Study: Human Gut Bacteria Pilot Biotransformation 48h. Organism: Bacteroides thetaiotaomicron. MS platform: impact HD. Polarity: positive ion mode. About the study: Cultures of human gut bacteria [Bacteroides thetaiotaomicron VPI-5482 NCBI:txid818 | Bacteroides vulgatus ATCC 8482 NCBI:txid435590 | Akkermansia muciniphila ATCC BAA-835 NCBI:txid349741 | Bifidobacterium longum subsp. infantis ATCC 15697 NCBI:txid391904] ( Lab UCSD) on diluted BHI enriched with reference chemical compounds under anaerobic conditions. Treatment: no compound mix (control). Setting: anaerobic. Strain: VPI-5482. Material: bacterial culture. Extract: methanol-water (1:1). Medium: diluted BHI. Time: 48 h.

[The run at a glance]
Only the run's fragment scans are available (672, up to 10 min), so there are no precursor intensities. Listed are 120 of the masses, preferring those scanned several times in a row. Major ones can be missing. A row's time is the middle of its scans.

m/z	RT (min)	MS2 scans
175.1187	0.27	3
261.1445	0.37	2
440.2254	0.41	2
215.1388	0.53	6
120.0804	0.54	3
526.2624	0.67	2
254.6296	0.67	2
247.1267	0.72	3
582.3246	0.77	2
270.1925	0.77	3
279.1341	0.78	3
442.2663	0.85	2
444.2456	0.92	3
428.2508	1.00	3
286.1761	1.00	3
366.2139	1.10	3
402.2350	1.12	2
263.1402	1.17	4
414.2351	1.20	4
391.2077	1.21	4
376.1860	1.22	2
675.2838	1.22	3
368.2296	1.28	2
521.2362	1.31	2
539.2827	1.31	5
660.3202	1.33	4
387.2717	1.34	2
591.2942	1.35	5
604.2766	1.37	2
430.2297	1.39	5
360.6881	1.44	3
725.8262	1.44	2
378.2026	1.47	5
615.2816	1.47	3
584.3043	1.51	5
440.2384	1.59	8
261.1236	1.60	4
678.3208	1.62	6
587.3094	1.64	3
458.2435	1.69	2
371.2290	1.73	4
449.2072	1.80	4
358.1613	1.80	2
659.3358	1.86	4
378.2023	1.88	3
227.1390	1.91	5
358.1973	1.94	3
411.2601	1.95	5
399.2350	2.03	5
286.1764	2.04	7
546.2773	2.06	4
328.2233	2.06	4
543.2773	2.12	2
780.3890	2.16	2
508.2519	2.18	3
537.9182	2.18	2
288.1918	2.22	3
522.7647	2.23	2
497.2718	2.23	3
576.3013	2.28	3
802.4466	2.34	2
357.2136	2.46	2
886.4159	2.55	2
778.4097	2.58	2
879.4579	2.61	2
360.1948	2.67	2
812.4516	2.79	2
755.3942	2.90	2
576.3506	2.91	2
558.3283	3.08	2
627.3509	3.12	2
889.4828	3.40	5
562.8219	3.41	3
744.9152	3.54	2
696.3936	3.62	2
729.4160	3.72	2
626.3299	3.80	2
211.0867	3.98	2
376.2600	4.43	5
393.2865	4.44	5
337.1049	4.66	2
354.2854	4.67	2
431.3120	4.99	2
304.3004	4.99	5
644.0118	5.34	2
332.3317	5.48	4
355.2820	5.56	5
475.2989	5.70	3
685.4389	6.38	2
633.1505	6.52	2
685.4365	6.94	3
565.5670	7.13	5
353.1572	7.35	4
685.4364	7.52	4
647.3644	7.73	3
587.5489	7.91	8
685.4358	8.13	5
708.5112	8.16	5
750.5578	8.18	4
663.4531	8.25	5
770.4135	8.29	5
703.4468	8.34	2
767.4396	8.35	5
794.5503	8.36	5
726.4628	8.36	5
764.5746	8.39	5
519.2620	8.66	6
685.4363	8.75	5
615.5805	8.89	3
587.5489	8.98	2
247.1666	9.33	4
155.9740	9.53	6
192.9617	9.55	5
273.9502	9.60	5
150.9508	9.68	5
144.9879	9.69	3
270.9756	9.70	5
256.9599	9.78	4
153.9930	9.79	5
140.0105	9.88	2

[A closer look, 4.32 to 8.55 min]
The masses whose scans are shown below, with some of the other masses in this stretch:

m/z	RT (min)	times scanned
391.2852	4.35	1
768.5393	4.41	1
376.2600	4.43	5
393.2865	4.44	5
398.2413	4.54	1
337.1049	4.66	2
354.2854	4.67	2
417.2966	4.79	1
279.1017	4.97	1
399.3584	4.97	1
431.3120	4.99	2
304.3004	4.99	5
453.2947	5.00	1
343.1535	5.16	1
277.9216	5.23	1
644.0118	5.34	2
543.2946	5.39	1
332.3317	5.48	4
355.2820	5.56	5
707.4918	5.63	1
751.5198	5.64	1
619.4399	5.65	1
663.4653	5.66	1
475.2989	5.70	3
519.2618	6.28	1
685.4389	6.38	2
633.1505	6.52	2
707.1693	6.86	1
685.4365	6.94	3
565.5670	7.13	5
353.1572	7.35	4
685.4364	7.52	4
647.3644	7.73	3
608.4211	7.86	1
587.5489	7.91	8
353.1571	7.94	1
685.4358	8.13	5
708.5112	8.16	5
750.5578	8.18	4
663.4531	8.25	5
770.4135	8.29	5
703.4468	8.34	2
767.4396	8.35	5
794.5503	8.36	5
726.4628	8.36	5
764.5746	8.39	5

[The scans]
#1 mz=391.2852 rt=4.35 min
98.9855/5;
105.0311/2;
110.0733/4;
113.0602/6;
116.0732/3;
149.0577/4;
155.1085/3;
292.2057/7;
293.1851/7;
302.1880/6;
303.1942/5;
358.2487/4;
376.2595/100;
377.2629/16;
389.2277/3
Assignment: Low-mass fragments fit 113.0602 C6H9O2+. Formula candidates: C24H39O4+ 0.38.

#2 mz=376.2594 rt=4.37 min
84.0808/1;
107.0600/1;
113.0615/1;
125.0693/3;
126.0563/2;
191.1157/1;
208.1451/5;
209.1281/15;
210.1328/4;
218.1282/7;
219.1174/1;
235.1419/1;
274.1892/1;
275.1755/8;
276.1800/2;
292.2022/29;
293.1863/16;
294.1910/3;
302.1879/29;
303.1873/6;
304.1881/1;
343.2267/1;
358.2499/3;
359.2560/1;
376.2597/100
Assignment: Assigned product ions: 293.1863 C16H25N2O3+, 292.2022 C16H26N3O2+, 275.1755 C16H23N2O2+, 209.1281 C11H17N2O2+. [M+H]+ of C21H33N3O3, probably CC(C)(C)C(=O)Nc1cc(NC(=O)C(C)(C)C)cc(NC(=O)C(C)(C)C)c1. Likely class: Benzene and substituted derivatives.
Chance of each structure for C21H33N3O3 [M+H]+: 0.70 CC(C)(C)C(=O)Nc1cc(NC(=O)C(C)(C)C)cc(NC(=O)C(C)(C)C)c1; 0.30 something else

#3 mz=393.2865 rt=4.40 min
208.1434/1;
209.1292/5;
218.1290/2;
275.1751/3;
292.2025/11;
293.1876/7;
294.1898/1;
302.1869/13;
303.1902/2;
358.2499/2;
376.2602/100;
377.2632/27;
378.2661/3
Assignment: Appears at about the same time as scan 2, and together they fit one molecule, C21H33N3O3, as [M+H]+ there and [M+NH4]+ here. Mass differences fit NH3 to 376.2602. Tentatively CC(C)(C)C(=O)Nc1cc(NC(=O)C(C)(C)C)cc(NC(=O)C(C)(C)C)c1 (C21H33N3O3, [M+NH4]+). Likely class: Benzene and substituted derivatives.
Chance of each structure for C21H33N3O3 [M+NH4]+: 0.67 CC(C)(C)C(=O)Nc1cc(NC(=O)C(C)(C)C)cc(NC(=O)C(C)(C)C)c1; 0.05 N-[3,5-bis(2-methylbutanoylamino)phenyl]-2-methylbutanamide, CCC(C)C(=O)Nc1cc(NC(=O)C(C)CC)cc(NC(=O)C(C)CC)c1; 0.28 something else

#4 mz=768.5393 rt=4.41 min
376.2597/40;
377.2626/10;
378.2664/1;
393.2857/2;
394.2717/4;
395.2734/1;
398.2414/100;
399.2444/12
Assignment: Comes out with scan 2, and together they fit one molecule, C21H33N3O3, as [M+H]+ there and [2M+NH4]+ here. Tentatively CC(C)(C)C(=O)Nc1cc(NC(=O)C(C)(C)C)cc(NC(=O)C(C)(C)C)c1 (C21H33N3O3, [2M+NH4]+). This ion alone may not settle the call.

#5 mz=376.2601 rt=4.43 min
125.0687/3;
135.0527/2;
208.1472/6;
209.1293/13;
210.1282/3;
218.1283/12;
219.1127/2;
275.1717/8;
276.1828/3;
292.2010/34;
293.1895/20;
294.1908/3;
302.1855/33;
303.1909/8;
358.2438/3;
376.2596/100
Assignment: Peaks explained: 302.1855 C17H24N3O2+, 292.2010 C16H26N3O2+, 209.1293 C11H17N2O2+. [M+H]+ of C21H33N3O3, probably CC(C)(C)C(=O)Nc1cc(NC(=O)C(C)(C)C)cc(NC(=O)C(C)(C)C)c1. Likely class: Benzene and substituted derivatives.
Chance of each structure for C21H33N3O3 [M+H]+: 0.70 CC(C)(C)C(=O)Nc1cc(NC(=O)C(C)(C)C)cc(NC(=O)C(C)(C)C)c1; 0.30 something else

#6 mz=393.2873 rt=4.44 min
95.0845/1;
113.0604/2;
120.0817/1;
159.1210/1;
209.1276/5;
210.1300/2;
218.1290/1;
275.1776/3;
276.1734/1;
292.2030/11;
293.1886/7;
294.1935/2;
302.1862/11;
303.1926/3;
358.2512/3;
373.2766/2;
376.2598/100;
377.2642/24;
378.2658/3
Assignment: Elutes with scan 2, and together they fit one molecule, C21H33N3O3, as [M+H]+ there and [M+NH4]+ here. Mass differences fit NH3 to 376.2598. Tentatively CC(C)(C)C(=O)Nc1cc(NC(=O)C(C)(C)C)cc(NC(=O)C(C)(C)C)c1 (C21H33N3O3, [M+NH4]+). Likely class: Benzene and substituted derivatives.
Chance of each structure for C21H33N3O3 [M+NH4]+: 0.67 CC(C)(C)C(=O)Nc1cc(NC(=O)C(C)(C)C)cc(NC(=O)C(C)(C)C)c1; 0.05 N-[3,5-bis(2-methylbutanoylamino)phenyl]-2-methylbutanamide, CCC(C)C(=O)Nc1cc(NC(=O)C(C)CC)cc(NC(=O)C(C)CC)c1; 0.28 something else

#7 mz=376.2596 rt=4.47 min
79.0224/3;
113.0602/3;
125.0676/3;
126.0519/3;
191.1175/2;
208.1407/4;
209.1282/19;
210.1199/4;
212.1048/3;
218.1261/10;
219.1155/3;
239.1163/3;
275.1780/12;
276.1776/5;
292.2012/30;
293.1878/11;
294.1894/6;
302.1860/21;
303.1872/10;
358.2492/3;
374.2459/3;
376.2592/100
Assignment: [M+H]+ of C21H33N3O3, probably CC(C)(C)C(=O)Nc1cc(NC(=O)C(C)(C)C)cc(NC(=O)C(C)(C)C)c1. This scan alone may not settle the call.
Chance of each structure for C21H33N3O3 [M+H]+: 0.72 CC(C)(C)C(=O)Nc1cc(NC(=O)C(C)(C)C)cc(NC(=O)C(C)(C)C)c1; 0.28 something else

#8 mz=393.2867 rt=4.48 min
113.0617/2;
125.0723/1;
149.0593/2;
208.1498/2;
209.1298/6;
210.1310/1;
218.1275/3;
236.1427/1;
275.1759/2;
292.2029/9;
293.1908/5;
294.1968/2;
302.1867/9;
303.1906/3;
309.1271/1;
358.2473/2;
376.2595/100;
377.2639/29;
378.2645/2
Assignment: Appears at about the same time as scan 2, and together they fit one molecule, C21H33N3O3, as [M+H]+ there and [M+NH4]+ here. Mass differences fit NH3 to 376.2595. Tentatively CC(C)(C)C(=O)Nc1cc(NC(=O)C(C)(C)C)cc(NC(=O)C(C)(C)C)c1 (C21H33N3O3, [M+NH4]+). Likely class: Benzene and substituted derivatives.
Chance of each structure for C21H33N3O3 [M+NH4]+: 0.67 CC(C)(C)C(=O)Nc1cc(NC(=O)C(C)(C)C)cc(NC(=O)C(C)(C)C)c1; 0.05 N-[3,5-bis(2-methylbutanoylamino)phenyl]-2-methylbutanamide, CCC(C)C(=O)Nc1cc(NC(=O)C(C)CC)cc(NC(=O)C(C)CC)c1; 0.28 something else

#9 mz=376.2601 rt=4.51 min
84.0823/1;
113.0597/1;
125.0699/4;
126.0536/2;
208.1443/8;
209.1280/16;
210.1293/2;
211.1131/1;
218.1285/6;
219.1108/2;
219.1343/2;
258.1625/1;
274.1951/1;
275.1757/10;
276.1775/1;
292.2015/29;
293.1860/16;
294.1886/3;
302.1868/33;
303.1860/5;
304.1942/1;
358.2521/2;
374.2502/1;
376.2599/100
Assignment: [M+H]+ of C21H33N3O3, probably CC(C)(C)C(=O)Nc1cc(NC(=O)C(C)(C)C)cc(NC(=O)C(C)(C)C)c1. Likely class: Benzene and substituted derivatives.
Chance of each structure for C21H33N3O3 [M+H]+: 0.70 CC(C)(C)C(=O)Nc1cc(NC(=O)C(C)(C)C)cc(NC(=O)C(C)(C)C)c1; 0.30 something else

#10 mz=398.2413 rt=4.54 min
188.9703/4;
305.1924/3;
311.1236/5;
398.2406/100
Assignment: Ion formula C21H33N3NaO3+; adduct and structure open. This ion alone may not settle the call.

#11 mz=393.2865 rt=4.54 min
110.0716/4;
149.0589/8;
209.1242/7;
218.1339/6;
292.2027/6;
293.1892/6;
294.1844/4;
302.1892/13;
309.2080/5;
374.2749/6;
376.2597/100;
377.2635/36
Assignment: Comes out with scan 2, and together they fit one molecule, C21H33N3O3, as [M+H]+ there and [M+NH4]+ here. Mass differences fit NH3 to 376.2597. Fragments: 376.2597 C21H34N3O3+, 149.0589 C9H9O2+. Tentatively CC(C)(C)C(=O)Nc1cc(NC(=O)C(C)(C)C)cc(NC(=O)C(C)(C)C)c1 (C21H33N3O3, [M+NH4]+). Likely class: Benzene and substituted derivatives.
Chance of each structure for C21H33N3O3 [M+NH4]+: 0.66 CC(C)(C)C(=O)Nc1cc(NC(=O)C(C)(C)C)cc(NC(=O)C(C)(C)C)c1; 0.05 N-[3,5-bis(2-methylbutanoylamino)phenyl]-2-methylbutanamide, CCC(C)C(=O)Nc1cc(NC(=O)C(C)CC)cc(NC(=O)C(C)CC)c1; 0.29 something else

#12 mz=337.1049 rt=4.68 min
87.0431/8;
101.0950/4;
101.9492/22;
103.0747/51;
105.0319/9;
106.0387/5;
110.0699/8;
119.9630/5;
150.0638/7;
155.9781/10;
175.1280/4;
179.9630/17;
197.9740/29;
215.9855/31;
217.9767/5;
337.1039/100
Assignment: Ion formula C18H18NaO5+; adduct and structure open. This ion alone may not settle the call.

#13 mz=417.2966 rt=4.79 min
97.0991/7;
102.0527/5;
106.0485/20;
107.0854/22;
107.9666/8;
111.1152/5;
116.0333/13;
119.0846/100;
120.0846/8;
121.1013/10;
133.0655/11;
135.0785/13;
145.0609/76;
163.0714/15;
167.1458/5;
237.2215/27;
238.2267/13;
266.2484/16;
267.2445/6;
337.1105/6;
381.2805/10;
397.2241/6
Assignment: C21H41N2O6+; most likely C21H40N2O6 as [M+H]+. No structure assigned. This scan alone may not settle the call.
Chance of each structure for C21H40N2O6 [M+H]+: 0.14 CCCCCCCCCCCCCC(O)CC(=O)NCC(=O)NC(CO)C(=O)O (in silico); 0.03 CC(C)CCCCCCCCCCC(O)CC(=O)NCC(=O)NC(CO)C(=O)O (in silico); 0.83 something else

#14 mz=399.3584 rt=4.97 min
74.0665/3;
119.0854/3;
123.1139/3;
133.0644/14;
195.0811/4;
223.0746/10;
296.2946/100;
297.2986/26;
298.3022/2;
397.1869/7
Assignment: Likely pendecamaine, CCCCCCCCCCCCCCCC(=O)NCCC[N+](C)(C)CC(=O)[O-] or a close isomer (C23H46N2O3, [M+H]+). Likely class: Carboxylic acids and derivatives.

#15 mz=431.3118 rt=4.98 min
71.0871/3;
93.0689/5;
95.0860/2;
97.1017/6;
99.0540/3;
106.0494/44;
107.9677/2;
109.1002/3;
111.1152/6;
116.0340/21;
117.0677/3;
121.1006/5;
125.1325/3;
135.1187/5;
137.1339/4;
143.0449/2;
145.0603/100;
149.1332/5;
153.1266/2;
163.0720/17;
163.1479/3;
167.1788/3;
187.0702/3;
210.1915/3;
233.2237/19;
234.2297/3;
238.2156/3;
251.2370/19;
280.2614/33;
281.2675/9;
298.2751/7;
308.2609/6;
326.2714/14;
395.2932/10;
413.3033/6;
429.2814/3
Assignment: Tentatively N-3-hydroxy-13-methyl-hexadecanoyl glycyl-serine, CC(C)CCCCCCCCCCCC(O)CC(=O)NCC(=O)NC(CO)C(=O)O or a related isomer (C22H42N2O6, [M+H]+). Likely class: Carboxylic acids and derivatives.

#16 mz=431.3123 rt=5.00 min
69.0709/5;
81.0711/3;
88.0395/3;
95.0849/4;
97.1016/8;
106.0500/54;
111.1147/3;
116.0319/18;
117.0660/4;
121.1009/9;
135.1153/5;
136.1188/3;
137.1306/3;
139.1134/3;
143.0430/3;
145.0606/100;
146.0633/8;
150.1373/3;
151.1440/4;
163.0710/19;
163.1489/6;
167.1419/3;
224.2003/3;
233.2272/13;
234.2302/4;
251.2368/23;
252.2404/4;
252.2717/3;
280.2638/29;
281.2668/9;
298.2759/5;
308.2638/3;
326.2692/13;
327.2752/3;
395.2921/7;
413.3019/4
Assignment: Tentatively N-3-hydroxy-13-methyl-hexadecanoyl glycyl-serine, CC(C)CCCCCCCCCCCC(O)CC(=O)NCC(=O)NC(CO)C(=O)O or a related isomer (C22H42N2O6, [M+H]+). Likely class: Carboxylic acids and derivatives.

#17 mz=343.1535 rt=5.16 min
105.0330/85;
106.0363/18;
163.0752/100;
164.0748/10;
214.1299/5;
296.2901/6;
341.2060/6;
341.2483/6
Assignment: Tentatively Di(propylene glycol) dibenzoate, CC(COCC(C)OC(=O)c1ccccc1)OC(=O)c1ccccc1 (C20H22O5, [M+H]+). Likely class: Benzene and substituted derivatives.
Chance of each structure for C20H22O5 [M+H]+: 0.60 Di(propylene glycol) dibenzoate, CC(COCC(C)OC(=O)c1ccccc1)OC(=O)c1ccccc1; 0.11 2-(2-benzoyloxypropoxy)propyl benzoate, CC(COC(=O)c1ccccc1)OCC(C)OC(=O)c1ccccc1; 0.10 3-(3-benzoyloxypropoxy)propyl benzoate, O=C(OCCCOCCCOC(=O)c1ccccc1)c1ccccc1; 0.09 2-(1-benzoyloxypropan-2-yloxy)propyl benzoate, CC(COC(=O)c1ccccc1)OC(C)COC(=O)c1ccccc1; 0.10 something else

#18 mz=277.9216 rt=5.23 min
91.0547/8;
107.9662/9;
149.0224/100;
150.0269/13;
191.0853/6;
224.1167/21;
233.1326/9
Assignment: Formula candidates: C8H6BrClNO3+ 0.10.

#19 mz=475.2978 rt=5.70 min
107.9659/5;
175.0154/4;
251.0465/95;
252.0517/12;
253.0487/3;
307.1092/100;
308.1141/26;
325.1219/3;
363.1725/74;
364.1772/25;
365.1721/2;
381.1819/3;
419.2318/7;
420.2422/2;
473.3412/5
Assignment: C28H44O4P+; most likely C28H43O4P as [M+H]+. No structure assigned. Likely class: Organic phosphoric acids and derivatives.

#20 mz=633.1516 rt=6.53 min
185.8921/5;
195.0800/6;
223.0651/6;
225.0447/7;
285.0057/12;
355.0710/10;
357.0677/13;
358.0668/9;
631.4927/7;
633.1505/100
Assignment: Likely siloxane background ion. This scan alone may not settle the call.

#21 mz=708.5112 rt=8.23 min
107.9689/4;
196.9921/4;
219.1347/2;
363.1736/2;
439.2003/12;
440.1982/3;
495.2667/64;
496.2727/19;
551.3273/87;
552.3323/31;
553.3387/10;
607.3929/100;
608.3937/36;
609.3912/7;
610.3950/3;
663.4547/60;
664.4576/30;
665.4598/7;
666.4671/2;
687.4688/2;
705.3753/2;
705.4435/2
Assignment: Mass differences fit C2H7N to 663.4547. Formula candidates: C44H71NO4P+ 0.12.

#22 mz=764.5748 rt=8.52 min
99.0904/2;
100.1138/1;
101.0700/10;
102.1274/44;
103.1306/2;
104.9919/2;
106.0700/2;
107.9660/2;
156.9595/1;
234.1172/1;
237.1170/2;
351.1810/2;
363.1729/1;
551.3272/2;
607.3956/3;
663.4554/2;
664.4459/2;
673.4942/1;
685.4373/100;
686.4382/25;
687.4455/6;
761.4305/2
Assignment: Low-mass fragments fit 102.1274 C6H16N+, 101.0700 C4H9N2O+.

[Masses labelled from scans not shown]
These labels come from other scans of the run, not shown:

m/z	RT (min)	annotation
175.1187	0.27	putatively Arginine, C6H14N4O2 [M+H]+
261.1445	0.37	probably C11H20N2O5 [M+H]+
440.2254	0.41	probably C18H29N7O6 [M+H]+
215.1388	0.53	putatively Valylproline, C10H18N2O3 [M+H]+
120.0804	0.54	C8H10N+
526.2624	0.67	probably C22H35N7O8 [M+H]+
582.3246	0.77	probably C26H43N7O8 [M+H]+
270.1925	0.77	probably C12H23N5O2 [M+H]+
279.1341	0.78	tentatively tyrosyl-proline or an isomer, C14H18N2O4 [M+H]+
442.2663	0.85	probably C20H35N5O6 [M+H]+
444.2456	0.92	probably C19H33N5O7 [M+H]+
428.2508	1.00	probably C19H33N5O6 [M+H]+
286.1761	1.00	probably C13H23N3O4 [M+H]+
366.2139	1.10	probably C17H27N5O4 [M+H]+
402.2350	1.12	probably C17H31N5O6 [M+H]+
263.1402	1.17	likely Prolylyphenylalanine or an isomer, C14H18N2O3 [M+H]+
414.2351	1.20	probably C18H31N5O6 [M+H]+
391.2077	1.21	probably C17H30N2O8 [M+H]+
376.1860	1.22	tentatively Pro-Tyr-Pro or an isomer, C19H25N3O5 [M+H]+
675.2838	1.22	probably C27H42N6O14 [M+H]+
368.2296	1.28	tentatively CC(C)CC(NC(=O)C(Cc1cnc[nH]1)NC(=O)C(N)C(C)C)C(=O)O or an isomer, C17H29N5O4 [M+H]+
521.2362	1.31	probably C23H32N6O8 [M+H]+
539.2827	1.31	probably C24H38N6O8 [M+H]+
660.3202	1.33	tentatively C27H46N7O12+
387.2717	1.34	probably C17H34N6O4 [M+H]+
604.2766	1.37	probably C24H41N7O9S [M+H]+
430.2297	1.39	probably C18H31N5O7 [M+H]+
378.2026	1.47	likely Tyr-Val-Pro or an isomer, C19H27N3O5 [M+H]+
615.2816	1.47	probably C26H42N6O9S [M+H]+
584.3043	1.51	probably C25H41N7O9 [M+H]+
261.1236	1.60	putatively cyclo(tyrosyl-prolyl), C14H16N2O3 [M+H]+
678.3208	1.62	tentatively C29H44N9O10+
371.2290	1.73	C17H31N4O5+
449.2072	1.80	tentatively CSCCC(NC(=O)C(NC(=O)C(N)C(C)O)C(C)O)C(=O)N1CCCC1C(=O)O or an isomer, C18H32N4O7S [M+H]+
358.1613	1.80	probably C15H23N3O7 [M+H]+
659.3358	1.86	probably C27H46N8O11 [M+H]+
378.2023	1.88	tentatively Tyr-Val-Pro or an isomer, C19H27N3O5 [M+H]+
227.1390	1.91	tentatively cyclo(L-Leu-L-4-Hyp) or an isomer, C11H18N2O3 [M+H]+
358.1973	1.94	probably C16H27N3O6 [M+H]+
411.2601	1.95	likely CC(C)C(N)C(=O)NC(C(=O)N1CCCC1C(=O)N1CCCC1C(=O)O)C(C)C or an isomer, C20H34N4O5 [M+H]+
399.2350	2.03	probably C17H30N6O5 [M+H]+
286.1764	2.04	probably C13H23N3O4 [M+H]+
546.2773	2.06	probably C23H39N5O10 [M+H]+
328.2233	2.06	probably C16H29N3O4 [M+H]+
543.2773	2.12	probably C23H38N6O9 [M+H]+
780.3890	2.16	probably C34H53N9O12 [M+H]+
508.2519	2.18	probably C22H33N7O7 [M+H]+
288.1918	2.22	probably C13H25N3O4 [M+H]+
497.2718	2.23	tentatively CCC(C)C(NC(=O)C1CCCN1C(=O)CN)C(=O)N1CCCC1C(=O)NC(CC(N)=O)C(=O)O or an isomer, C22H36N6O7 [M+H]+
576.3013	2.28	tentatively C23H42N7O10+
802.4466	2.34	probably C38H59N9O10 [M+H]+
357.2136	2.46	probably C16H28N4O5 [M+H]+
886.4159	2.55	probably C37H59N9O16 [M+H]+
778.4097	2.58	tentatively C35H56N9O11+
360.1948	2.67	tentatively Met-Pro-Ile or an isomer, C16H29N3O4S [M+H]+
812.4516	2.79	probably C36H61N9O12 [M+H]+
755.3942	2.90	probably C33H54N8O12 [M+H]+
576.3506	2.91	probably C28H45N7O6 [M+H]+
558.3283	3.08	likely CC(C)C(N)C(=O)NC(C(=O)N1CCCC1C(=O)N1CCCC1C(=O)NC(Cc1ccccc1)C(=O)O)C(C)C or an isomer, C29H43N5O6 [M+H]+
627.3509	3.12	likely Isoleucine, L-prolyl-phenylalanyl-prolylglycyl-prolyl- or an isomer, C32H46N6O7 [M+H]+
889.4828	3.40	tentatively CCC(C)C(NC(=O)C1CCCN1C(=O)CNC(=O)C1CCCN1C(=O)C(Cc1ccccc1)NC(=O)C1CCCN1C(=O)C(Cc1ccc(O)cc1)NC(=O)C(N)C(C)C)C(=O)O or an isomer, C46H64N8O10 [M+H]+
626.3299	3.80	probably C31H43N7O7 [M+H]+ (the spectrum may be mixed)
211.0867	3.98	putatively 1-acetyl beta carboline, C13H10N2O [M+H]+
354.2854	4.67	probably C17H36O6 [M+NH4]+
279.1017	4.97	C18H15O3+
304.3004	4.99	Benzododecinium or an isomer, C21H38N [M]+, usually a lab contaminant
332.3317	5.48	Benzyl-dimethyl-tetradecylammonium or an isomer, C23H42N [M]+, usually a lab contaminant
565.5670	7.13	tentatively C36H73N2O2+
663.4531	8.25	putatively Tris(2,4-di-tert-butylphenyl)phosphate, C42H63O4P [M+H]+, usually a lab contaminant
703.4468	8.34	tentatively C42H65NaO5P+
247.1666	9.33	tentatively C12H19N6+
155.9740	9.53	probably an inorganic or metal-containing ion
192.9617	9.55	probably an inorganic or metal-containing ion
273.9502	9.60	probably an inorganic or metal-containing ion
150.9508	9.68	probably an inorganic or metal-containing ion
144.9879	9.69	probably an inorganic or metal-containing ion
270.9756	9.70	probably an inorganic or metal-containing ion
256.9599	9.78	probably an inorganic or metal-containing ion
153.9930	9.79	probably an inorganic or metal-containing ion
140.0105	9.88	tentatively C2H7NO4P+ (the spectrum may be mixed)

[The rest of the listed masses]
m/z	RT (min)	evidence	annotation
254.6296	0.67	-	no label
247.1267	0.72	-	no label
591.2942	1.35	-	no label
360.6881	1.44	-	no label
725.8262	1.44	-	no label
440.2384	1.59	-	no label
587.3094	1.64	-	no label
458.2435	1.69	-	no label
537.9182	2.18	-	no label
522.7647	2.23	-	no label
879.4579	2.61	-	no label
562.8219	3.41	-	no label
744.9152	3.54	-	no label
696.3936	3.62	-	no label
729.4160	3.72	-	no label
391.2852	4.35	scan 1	no label
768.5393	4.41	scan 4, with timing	probably [2M+NH4]+ of the molecule that gives 376.2600 (C21H33N3O3), usually a lab contaminant
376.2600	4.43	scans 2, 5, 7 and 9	likely CC(C)(C)C(=O)Nc1cc(NC(=O)C(C)(C)C)cc(NC(=O)C(C)(C)C)c1, C21H33N3O3 [M+H]+, usually a lab contaminant
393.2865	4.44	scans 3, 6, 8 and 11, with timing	probably [M+NH4]+ of the molecule that gives 376.2600 (C21H33N3O3), usually a lab contaminant
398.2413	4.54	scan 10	probably C21H33N3NaO3+
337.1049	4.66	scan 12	probably C18H18NaO5+
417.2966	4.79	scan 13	probably C21H40N2O6 [M+H]+
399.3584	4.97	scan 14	likely pendecamaine or an isomer, C23H46N2O3 [M+H]+, usually a lab contaminant
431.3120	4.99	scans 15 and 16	tentatively N-3-hydroxy-13-methyl-hexadecanoyl glycyl-serine or an isomer, C22H42N2O6 [M+H]+
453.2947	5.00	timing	probably [M+Na]+ of the molecule that gives 431.3120 (C22H42N2O6)
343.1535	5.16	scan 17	tentatively Di(propylene glycol) dibenzoate, C20H22O5 [M+H]+, usually a lab contaminant
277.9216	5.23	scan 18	no label
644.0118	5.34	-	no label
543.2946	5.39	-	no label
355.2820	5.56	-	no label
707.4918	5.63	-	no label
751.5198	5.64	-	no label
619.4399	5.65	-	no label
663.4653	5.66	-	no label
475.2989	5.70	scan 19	probably C28H43O4P [M+H]+
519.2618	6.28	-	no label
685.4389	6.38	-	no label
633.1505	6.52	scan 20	probably a siloxane background ion
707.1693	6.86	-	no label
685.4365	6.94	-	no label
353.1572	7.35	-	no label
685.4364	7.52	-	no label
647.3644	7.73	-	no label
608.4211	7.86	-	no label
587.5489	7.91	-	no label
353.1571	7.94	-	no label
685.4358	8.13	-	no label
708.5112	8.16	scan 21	no label
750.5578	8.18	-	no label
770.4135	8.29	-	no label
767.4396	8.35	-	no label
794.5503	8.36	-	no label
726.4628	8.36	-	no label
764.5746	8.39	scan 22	no label
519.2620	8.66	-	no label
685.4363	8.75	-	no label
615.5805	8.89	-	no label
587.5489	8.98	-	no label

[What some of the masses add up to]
- At 4.43 min, 3 masses probably come from one molecule, likely CC(C)(C)C(=O)Nc1cc(NC(=O)C(C)(C)C)cc(NC(=O)C(C)(C)C)c1 (C21H33N3O3), usually a lab contaminant: 376.2600 [M+H]+, 393.2865 [M+NH4]+ and 768.5393 [2M+NH4]+.
- At 4.99 min, 2 masses probably come from one molecule, tentatively N-3-hydroxy-13-methyl-hexadecanoyl glycyl-serine or an isomer (C22H42N2O6): 431.3120 [M+H]+ and 453.2947 [M+Na]+.